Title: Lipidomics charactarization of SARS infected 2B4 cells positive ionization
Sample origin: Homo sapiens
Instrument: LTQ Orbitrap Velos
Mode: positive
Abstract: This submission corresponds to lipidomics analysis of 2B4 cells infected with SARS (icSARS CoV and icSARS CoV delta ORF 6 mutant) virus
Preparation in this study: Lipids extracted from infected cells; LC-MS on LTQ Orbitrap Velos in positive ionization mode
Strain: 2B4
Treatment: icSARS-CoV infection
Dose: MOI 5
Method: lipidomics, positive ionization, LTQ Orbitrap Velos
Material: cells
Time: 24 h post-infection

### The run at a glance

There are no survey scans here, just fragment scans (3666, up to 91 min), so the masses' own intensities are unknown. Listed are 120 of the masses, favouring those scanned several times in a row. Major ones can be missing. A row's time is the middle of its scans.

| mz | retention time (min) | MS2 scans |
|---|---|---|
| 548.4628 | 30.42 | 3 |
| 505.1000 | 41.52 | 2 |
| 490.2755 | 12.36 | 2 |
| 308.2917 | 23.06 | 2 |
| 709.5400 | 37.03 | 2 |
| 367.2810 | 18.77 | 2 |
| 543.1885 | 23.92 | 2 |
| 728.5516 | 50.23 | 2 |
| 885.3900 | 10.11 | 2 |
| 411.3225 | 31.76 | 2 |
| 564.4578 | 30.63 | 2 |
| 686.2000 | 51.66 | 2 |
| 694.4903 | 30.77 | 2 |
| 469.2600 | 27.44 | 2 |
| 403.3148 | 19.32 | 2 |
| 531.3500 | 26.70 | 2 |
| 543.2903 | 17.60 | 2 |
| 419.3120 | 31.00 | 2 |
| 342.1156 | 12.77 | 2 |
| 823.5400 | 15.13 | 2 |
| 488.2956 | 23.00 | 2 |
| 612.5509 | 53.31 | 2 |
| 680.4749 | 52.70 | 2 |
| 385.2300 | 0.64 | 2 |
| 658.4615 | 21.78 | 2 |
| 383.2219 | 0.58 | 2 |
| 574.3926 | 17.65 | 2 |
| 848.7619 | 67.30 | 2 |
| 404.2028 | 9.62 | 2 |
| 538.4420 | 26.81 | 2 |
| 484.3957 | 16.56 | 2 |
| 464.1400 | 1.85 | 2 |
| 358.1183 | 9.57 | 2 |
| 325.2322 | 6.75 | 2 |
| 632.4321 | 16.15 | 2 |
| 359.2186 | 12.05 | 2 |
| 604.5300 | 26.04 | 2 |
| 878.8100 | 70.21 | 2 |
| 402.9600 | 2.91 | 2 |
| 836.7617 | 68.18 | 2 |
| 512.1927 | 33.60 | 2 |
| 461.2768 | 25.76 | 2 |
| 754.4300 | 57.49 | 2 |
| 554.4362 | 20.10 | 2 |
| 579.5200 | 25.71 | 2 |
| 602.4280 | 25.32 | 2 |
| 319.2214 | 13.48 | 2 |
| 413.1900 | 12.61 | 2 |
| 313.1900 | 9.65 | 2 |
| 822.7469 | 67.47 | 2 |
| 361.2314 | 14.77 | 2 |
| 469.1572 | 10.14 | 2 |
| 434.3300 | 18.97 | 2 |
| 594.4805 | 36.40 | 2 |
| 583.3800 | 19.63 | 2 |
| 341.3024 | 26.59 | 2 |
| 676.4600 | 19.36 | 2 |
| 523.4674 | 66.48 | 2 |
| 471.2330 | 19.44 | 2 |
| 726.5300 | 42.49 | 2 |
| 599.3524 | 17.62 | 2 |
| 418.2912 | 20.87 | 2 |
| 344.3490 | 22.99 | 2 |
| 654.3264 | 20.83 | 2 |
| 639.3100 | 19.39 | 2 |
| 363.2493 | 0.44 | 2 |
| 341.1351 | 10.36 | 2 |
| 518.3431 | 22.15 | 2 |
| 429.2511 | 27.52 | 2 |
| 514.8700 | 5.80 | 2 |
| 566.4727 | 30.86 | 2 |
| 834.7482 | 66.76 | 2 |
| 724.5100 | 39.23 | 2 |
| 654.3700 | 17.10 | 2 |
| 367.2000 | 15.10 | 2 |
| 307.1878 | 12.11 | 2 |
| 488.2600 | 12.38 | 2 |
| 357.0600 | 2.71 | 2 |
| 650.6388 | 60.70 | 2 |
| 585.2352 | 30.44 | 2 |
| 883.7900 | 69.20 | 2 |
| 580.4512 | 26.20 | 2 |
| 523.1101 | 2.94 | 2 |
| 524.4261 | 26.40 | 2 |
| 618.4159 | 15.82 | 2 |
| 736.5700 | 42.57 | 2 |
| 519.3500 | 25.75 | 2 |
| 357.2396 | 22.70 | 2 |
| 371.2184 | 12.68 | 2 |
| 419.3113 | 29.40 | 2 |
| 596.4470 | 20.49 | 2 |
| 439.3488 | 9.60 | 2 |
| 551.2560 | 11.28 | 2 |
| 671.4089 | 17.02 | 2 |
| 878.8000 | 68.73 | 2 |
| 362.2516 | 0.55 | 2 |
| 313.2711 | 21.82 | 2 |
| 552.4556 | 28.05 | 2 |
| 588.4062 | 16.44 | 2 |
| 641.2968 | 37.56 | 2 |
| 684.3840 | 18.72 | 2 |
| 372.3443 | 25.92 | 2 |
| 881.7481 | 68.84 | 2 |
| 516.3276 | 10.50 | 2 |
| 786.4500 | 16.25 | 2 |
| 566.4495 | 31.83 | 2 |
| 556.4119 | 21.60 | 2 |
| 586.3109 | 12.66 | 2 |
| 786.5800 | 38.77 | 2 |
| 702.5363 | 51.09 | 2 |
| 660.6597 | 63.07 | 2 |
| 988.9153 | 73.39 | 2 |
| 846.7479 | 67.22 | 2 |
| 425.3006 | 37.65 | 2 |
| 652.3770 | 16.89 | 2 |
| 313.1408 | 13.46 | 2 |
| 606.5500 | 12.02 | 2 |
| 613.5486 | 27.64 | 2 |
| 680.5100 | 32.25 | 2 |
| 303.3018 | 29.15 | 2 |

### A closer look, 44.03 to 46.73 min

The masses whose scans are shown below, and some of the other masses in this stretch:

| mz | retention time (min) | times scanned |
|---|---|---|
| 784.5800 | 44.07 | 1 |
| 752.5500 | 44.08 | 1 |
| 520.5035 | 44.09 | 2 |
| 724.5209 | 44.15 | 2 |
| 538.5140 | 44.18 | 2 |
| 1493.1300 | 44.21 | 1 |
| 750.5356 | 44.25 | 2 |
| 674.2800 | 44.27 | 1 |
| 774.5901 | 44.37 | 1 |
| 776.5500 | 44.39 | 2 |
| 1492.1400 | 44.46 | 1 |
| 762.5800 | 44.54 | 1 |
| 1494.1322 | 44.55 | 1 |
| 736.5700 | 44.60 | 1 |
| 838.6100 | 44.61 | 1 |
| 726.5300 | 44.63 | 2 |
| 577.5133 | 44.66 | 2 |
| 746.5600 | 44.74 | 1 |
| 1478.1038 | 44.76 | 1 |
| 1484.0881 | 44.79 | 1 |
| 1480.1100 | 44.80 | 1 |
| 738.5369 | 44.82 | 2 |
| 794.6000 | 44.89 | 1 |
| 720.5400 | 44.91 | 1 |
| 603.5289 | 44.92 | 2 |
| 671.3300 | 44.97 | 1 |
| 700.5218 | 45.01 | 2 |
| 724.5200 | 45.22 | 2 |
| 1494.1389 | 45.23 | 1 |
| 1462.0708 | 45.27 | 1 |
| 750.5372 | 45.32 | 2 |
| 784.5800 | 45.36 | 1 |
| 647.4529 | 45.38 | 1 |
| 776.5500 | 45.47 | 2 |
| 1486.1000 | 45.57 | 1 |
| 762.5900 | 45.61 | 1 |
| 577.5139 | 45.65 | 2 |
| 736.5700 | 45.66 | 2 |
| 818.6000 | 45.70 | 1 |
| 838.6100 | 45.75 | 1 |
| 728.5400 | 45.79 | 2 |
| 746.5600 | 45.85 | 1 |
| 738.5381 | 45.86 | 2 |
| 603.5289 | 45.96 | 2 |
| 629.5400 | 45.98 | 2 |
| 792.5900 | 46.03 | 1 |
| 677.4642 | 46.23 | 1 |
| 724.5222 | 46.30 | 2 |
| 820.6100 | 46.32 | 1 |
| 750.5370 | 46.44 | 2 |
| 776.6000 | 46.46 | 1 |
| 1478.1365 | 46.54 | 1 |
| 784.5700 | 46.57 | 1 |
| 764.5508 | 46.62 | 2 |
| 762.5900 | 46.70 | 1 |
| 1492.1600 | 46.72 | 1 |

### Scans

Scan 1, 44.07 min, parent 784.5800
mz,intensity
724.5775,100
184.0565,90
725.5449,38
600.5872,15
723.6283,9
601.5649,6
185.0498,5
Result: Tentative composition C44H83NO8P+. This scan alone may not settle the call.

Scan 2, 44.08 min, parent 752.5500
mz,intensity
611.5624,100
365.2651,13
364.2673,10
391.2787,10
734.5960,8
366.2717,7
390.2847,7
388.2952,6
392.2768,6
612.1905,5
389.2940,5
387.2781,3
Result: Tentative composition C43H79NO7P+. This scan alone may not settle the call.
Assigned peaks: 392.2768: C23H38NO4+; 365.2651: C22H37O4+

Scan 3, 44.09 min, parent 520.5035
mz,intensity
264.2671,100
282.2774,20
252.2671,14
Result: [M+H-H2O]+ of Cer 18:1;O2/16:0, C34H67NO3 (rule-based lipid annotation).
Assigned peaks: 282.2774: C18H36NO+; 264.2671: C18H34N+; 252.2671: C17H34N+

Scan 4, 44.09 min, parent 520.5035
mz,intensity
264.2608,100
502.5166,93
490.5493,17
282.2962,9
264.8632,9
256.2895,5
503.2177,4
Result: Tentative composition C34H66NO2+. Some main peaks are unassigned, so the spectrum may be mixed.

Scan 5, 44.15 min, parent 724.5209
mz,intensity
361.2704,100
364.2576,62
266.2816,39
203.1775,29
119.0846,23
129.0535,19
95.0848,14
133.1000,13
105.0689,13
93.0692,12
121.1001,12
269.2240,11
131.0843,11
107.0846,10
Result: Composition C41H75NO7P+; not identified further. Likely class: Glycerophospholipids.
Assigned peaks: 364.2576: C18H39NO4P+; 361.2704: C23H37O3+; 269.2240: C20H29+; 266.2816: C18H36N+; 203.1775: C15H23+; 133.1000: C10H13+; 131.0843: C10H11+; 129.0535: C6H9O3+; 121.1001: C9H13+; 119.0846: C9H11+; 107.0846: C8H11+; 105.0689: C8H9+; 95.0848: C7H11+; 93.0692: C7H9+

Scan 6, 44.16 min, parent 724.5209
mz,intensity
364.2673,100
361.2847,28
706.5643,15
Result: Tentative composition C41H75NO7P+.

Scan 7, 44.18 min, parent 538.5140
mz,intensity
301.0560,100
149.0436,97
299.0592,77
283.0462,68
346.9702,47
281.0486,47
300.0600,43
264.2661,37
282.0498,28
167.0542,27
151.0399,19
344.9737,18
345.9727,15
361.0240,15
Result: Lipid: Cer 18:1;O2/16:0 (C34H67NO3, [M+H]+).
Assigned peaks: 264.2661: C18H34N+

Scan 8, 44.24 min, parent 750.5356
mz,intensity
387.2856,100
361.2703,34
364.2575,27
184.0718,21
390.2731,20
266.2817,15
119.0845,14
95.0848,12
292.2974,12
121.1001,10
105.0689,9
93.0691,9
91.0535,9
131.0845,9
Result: Composition C43H77NO7P+; not identified further. Likely class: Glycerophospholipids.
Assigned peaks: 390.2731: C20H41NO4P+; 387.2856: C25H39O3+; 364.2575: C18H39NO4P+; 361.2703: C23H37O3+; 292.2974: C20H38N+; 266.2817: C18H36N+; 184.0718: C5H15NO4P+; 131.0845: C10H11+; 121.1001: C9H13+; 119.0845: C9H11+; 105.0689: C8H9+; 95.0848: C7H11+; 93.0691: C7H9+; 91.0535: C7H7+

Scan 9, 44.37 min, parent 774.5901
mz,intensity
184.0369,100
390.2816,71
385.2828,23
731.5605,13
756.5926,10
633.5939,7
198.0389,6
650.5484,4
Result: Tentative composition C43H85NO8P+. This scan alone may not settle the call.
Assigned peaks: 385.2828: C22H42O3P+; 198.0389: C8H8NO5+; 184.0369: C11H6NO2+

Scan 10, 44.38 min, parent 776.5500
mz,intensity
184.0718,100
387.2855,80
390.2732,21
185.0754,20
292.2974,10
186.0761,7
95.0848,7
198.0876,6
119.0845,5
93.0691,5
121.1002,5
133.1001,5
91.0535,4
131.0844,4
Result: Composition C45H79NO7P+; not identified further.
Assigned peaks: 390.2732: C20H41NO4P+; 387.2855: C25H39O3+; 292.2974: C20H38N+; 198.0876: C6H17NO4P+; 184.0718: C5H15NO4P+; 133.1001: C10H13+; 131.0844: C10H11+; 121.1002: C9H13+; 119.0845: C9H11+; 95.0848: C7H11+; 93.0691: C7H9+; 91.0535: C7H7+

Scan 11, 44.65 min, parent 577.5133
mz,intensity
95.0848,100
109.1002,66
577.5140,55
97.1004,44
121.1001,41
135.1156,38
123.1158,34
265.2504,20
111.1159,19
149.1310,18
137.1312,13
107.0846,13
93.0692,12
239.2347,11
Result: Composition C37H69O4+; not identified further. Likely class: Glycerolipids.
Assigned peaks: 577.5140: C37H69O4+ (precursor); 265.2504: C18H33O+; 239.2347: C16H31O+; 149.1310: C11H17+; 137.1312: C10H17+; 135.1156: C10H15+; 123.1158: C9H15+; 121.1001: C9H13+; 111.1159: C8H15+; 109.1002: C8H13+; 107.0846: C8H11+; 97.1004: C7H13+; 95.0848: C7H11+; 93.0692: C7H9+

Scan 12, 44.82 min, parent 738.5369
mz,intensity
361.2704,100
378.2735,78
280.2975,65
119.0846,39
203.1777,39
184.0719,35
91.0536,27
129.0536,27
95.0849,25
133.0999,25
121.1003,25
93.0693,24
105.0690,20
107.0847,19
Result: Composition C42H77NO7P+; not identified further. Likely class: Glycerophospholipids.
Assigned peaks: 378.2735: C19H41NO4P+; 361.2704: C23H37O3+; 280.2975: C19H38N+; 203.1777: C15H23+; 184.0719: C5H15NO4P+; 133.0999: C10H13+; 129.0536: C6H9O3+; 121.1003: C9H13+; 119.0846: C9H11+; 107.0847: C8H11+; 105.0690: C8H9+; 95.0849: C7H11+; 93.0693: C7H9+; 91.0536: C7H7+

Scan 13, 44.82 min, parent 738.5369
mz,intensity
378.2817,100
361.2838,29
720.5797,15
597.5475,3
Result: Tentative composition C42H77NO7P+.

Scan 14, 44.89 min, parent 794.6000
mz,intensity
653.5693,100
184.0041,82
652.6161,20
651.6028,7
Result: Tentative composition C46H85NO7P+. This scan alone may not settle the call.
Assigned peaks: 652.6161: C41H82NO4+ (loss of C5H3O3P); 651.6028: C45H79O2+ (loss of CH6NO5P)

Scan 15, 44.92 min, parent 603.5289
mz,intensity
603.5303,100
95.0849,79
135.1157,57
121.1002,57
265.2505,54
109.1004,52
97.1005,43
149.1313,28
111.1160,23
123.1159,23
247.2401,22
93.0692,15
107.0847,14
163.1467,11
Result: C39H71O4+; most likely C39H72O5 as [M+H-H2O]+. No structure assigned. Likely class: Glycerolipids.
Assigned peaks: 603.5303: C39H71O4+ (precursor); 265.2505: C18H33O+; 247.2401: C18H31+; 163.1467: C12H19+; 149.1313: C11H17+; 135.1157: C10H15+; 123.1159: C9H15+; 121.1002: C9H13+; 111.1160: C8H15+; 109.1004: C8H13+; 107.0847: C8H11+; 97.1005: C7H13+; 95.0849: C7H11+; 93.0692: C7H9+

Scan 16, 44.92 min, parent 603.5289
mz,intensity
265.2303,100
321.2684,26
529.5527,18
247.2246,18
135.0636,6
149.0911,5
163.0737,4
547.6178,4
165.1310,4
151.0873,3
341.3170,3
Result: Composition C39H71O4+; not identified further. This scan alone may not settle the call.

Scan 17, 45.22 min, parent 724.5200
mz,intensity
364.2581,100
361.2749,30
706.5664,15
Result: Tentative composition C41H75NO7P+. Likely class: Glycerophospholipids. This scan alone may not settle the call.
Assigned peaks: 364.2581: C18H39NO4P+; 361.2749: C26H35N+•

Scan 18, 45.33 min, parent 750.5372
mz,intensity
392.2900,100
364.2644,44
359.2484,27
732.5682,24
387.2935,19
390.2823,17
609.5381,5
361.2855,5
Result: Tentative composition C43H77NO7P+.
Assigned peaks: 361.2855: C27H37+

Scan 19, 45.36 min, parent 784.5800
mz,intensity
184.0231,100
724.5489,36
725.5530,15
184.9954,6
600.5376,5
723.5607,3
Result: C44H83NO8P+; most likely C44H82NO8P as [M+H]+. No structure assigned. This scan alone may not settle the call.
Assigned peaks: 184.0231: C7H6NO5+

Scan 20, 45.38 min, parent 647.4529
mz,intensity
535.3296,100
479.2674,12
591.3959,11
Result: [M+H]+ of C42H63O3P; probably Irgafos 168, CC(C)(C)c1ccc(OP(Oc2ccc(C(C)(C)C)cc2C(C)(C)C)Oc2ccc(C(C)(C)C)cc2C(C)(C)C)c(C(C)(C)C)c1 or a near isomer. Likely class: Benzene and substituted derivatives.
Chance of each structure for C42H63O3P [M+H]+: Irgafos 168, CC(C)(C)c1ccc(OP(Oc2ccc(C(C)(C)C)cc2C(C)(C)C)Oc2ccc(C(C)(C)C)cc2C(C)(C)C)c(C(C)(C)C)c1: 0.41; something else: 0.59
Assigned peaks: 535.3296: C34H48O3P+ (loss of C8H16); 479.2674: C30H40O3P+ (loss of C12H24)

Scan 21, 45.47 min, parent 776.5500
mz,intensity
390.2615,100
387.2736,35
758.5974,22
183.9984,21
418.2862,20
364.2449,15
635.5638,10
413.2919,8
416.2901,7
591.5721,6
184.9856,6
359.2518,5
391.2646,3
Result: Composition C45H79NO7P+; not identified further. Likely class: Glycerophospholipids. This scan alone may not settle the call.
Assigned peaks: 390.2615: C23H36NO4+; 387.2736: C24H37NO3+•; 364.2449: C21H34NO4+; 183.9984: C3H7NO6P+

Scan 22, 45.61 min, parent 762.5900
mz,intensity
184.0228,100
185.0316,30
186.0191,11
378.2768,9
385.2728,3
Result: Tentative composition C42H85NO8P+. This scan alone may not settle the call.
Assigned peaks: 378.2768: C26H36NO+; 184.0228: C7H6NO5+

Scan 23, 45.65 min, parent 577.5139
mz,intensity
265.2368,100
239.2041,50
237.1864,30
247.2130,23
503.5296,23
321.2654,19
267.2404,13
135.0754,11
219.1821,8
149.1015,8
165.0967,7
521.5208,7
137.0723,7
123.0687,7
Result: Composition C37H69O4+; not identified further. This scan alone may not settle the call.

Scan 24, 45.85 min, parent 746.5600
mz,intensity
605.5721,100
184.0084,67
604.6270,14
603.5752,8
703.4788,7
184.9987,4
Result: Tentative composition C41H81NO8P+. This scan alone may not settle the call.
Assigned peaks: 184.9987: C7H6O4P+

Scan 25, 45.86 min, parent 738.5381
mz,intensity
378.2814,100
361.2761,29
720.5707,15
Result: Tentative composition C42H77NO7P+.

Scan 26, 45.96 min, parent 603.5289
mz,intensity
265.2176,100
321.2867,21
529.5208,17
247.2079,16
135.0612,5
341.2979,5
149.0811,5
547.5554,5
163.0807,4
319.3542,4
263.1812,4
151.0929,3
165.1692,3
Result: Composition C39H71O4+; not identified further. This scan alone may not settle the call.

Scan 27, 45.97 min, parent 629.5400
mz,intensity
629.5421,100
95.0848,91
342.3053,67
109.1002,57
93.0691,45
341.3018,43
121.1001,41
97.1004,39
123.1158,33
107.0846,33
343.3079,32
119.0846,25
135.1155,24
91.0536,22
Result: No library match. No formula scored well. Small ions: 135.1155 C10H15+, 123.1158 C9H15+, 121.1001 C9H13+, 119.0846 C9H11+, 109.1002 C8H13+, 107.0846 C8H11+, 97.1004 C7H13+, 95.0848 C7H11+, 93.0691 C7H9+, 91.0536 C7H7+. Often a marker: 91.0536 (benzyl or tropylium); isomers are possible.

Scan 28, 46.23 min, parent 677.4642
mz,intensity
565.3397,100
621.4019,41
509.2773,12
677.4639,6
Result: Tentative composition C43H66O4P+.
Assigned peaks: 677.4639: C43H66O4P+ (precursor); 621.4019: C39H58O4P+ (loss of C4H8); 565.3397: C35H50O4P+ (loss of C8H16); 509.2773: C31H42O4P+ (loss of C12H24)

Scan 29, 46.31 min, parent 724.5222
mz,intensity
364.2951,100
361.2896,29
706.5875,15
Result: Tentative composition C41H75NO7P+. Likely class: Glycerophospholipids. This scan alone may not settle the call.
Assigned peaks: 364.2951: C19H43NO3P+

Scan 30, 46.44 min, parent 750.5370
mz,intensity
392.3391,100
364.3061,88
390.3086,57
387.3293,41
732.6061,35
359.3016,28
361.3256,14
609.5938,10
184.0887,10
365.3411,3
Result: Likely the lipid PE 38:4 (C43H78NO8P, [M+H-H2O]+).
Assigned peaks: 390.3086: C21H45NO3P+

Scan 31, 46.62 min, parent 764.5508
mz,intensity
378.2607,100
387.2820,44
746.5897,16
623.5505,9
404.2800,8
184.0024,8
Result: Tentative composition C44H79NO7P+. This scan alone may not settle the call.
Assigned peaks: 378.2607: C22H36NO4+

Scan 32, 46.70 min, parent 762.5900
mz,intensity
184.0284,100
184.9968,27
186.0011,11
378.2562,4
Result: Tentative composition C42H85NO8P+. This scan alone may not settle the call.

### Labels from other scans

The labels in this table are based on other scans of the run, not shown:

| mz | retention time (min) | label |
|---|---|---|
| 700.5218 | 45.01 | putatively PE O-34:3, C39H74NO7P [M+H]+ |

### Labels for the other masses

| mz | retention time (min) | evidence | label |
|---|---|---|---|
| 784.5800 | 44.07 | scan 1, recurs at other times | tentatively C44H83NO8P+ (perhaps background, or a peak's tail) |
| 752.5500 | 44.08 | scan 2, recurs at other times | tentatively C43H79NO7P+ (perhaps background, or a peak's tail) |
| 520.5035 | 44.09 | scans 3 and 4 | Cer 18:1;O2/16:0, C34H67NO3 [M+H-H2O]+ |
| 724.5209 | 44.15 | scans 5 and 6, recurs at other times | C41H75NO7P+ (perhaps background, or a peak's tail) |
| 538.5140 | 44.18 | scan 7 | Cer 18:1;O2/16:0, C34H67NO3 [M+H]+ |
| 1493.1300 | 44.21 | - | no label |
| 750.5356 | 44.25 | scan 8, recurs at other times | C43H77NO7P+ (perhaps background, or a peak's tail) |
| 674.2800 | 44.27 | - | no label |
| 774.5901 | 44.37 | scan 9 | tentatively C43H85NO8P+ |
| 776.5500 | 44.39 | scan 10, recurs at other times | C45H79NO7P+ (perhaps background, or a peak's tail) |
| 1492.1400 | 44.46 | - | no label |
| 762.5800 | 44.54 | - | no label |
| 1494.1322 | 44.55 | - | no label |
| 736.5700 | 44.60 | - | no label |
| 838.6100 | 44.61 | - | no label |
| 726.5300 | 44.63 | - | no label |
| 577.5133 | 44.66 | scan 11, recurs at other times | C37H69O4+ (perhaps background, or a peak's tail) |
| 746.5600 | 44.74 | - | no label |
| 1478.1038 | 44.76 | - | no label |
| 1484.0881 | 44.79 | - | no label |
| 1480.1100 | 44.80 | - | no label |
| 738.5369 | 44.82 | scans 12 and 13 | C42H77NO7P+ |
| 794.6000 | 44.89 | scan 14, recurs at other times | tentatively C46H85NO7P+ (perhaps background, or a peak's tail) |
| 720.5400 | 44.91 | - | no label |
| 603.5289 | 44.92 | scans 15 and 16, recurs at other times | probably C39H72O5 [M+H-H2O]+ (perhaps background, or a peak's tail) |
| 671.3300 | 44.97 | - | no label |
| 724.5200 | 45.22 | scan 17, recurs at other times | tentatively C41H75NO7P+ (perhaps background, or a peak's tail) |
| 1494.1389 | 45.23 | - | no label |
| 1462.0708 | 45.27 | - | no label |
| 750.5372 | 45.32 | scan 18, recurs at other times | tentatively C43H77NO7P+ (perhaps background, or a peak's tail) |
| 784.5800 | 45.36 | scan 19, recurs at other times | probably C44H82NO8P [M+H]+ (perhaps background, or a peak's tail) |
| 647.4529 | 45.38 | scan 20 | likely Irgafos 168 or an isomer, C42H63O3P [M+H]+, usually a lab contaminant |
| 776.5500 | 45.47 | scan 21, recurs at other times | probably C45H79NO7P+ (perhaps background, or a peak's tail) |
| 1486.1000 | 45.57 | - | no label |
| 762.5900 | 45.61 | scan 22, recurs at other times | tentatively C42H85NO8P+ (perhaps background, or a peak's tail) |
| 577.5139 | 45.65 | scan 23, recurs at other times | probably C37H69O4+ (perhaps background, or a peak's tail) |
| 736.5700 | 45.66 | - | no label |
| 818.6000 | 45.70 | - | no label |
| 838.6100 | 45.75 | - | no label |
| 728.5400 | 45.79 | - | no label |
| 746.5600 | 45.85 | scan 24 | tentatively C41H81NO8P+ |
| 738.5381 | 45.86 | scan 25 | tentatively C42H77NO7P+ |
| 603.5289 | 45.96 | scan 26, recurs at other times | probably C39H71O4+ (perhaps background, or a peak's tail) |
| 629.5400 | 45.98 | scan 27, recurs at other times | no label (perhaps background, or a peak's tail) |
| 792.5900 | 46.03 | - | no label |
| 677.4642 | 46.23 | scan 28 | tentatively C43H66O4P+ |
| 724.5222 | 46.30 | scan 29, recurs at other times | tentatively C41H75NO7P+ (perhaps background, or a peak's tail) |
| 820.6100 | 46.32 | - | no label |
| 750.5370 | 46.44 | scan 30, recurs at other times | likely PE 38:4, C43H78NO8P [M+H-H2O]+ (perhaps background, or a peak's tail) |
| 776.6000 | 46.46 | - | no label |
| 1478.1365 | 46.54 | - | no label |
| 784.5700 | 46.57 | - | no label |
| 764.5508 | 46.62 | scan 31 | tentatively C44H79NO7P+ |
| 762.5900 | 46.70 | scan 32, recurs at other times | tentatively C42H85NO8P+ (perhaps background, or a peak's tail) |
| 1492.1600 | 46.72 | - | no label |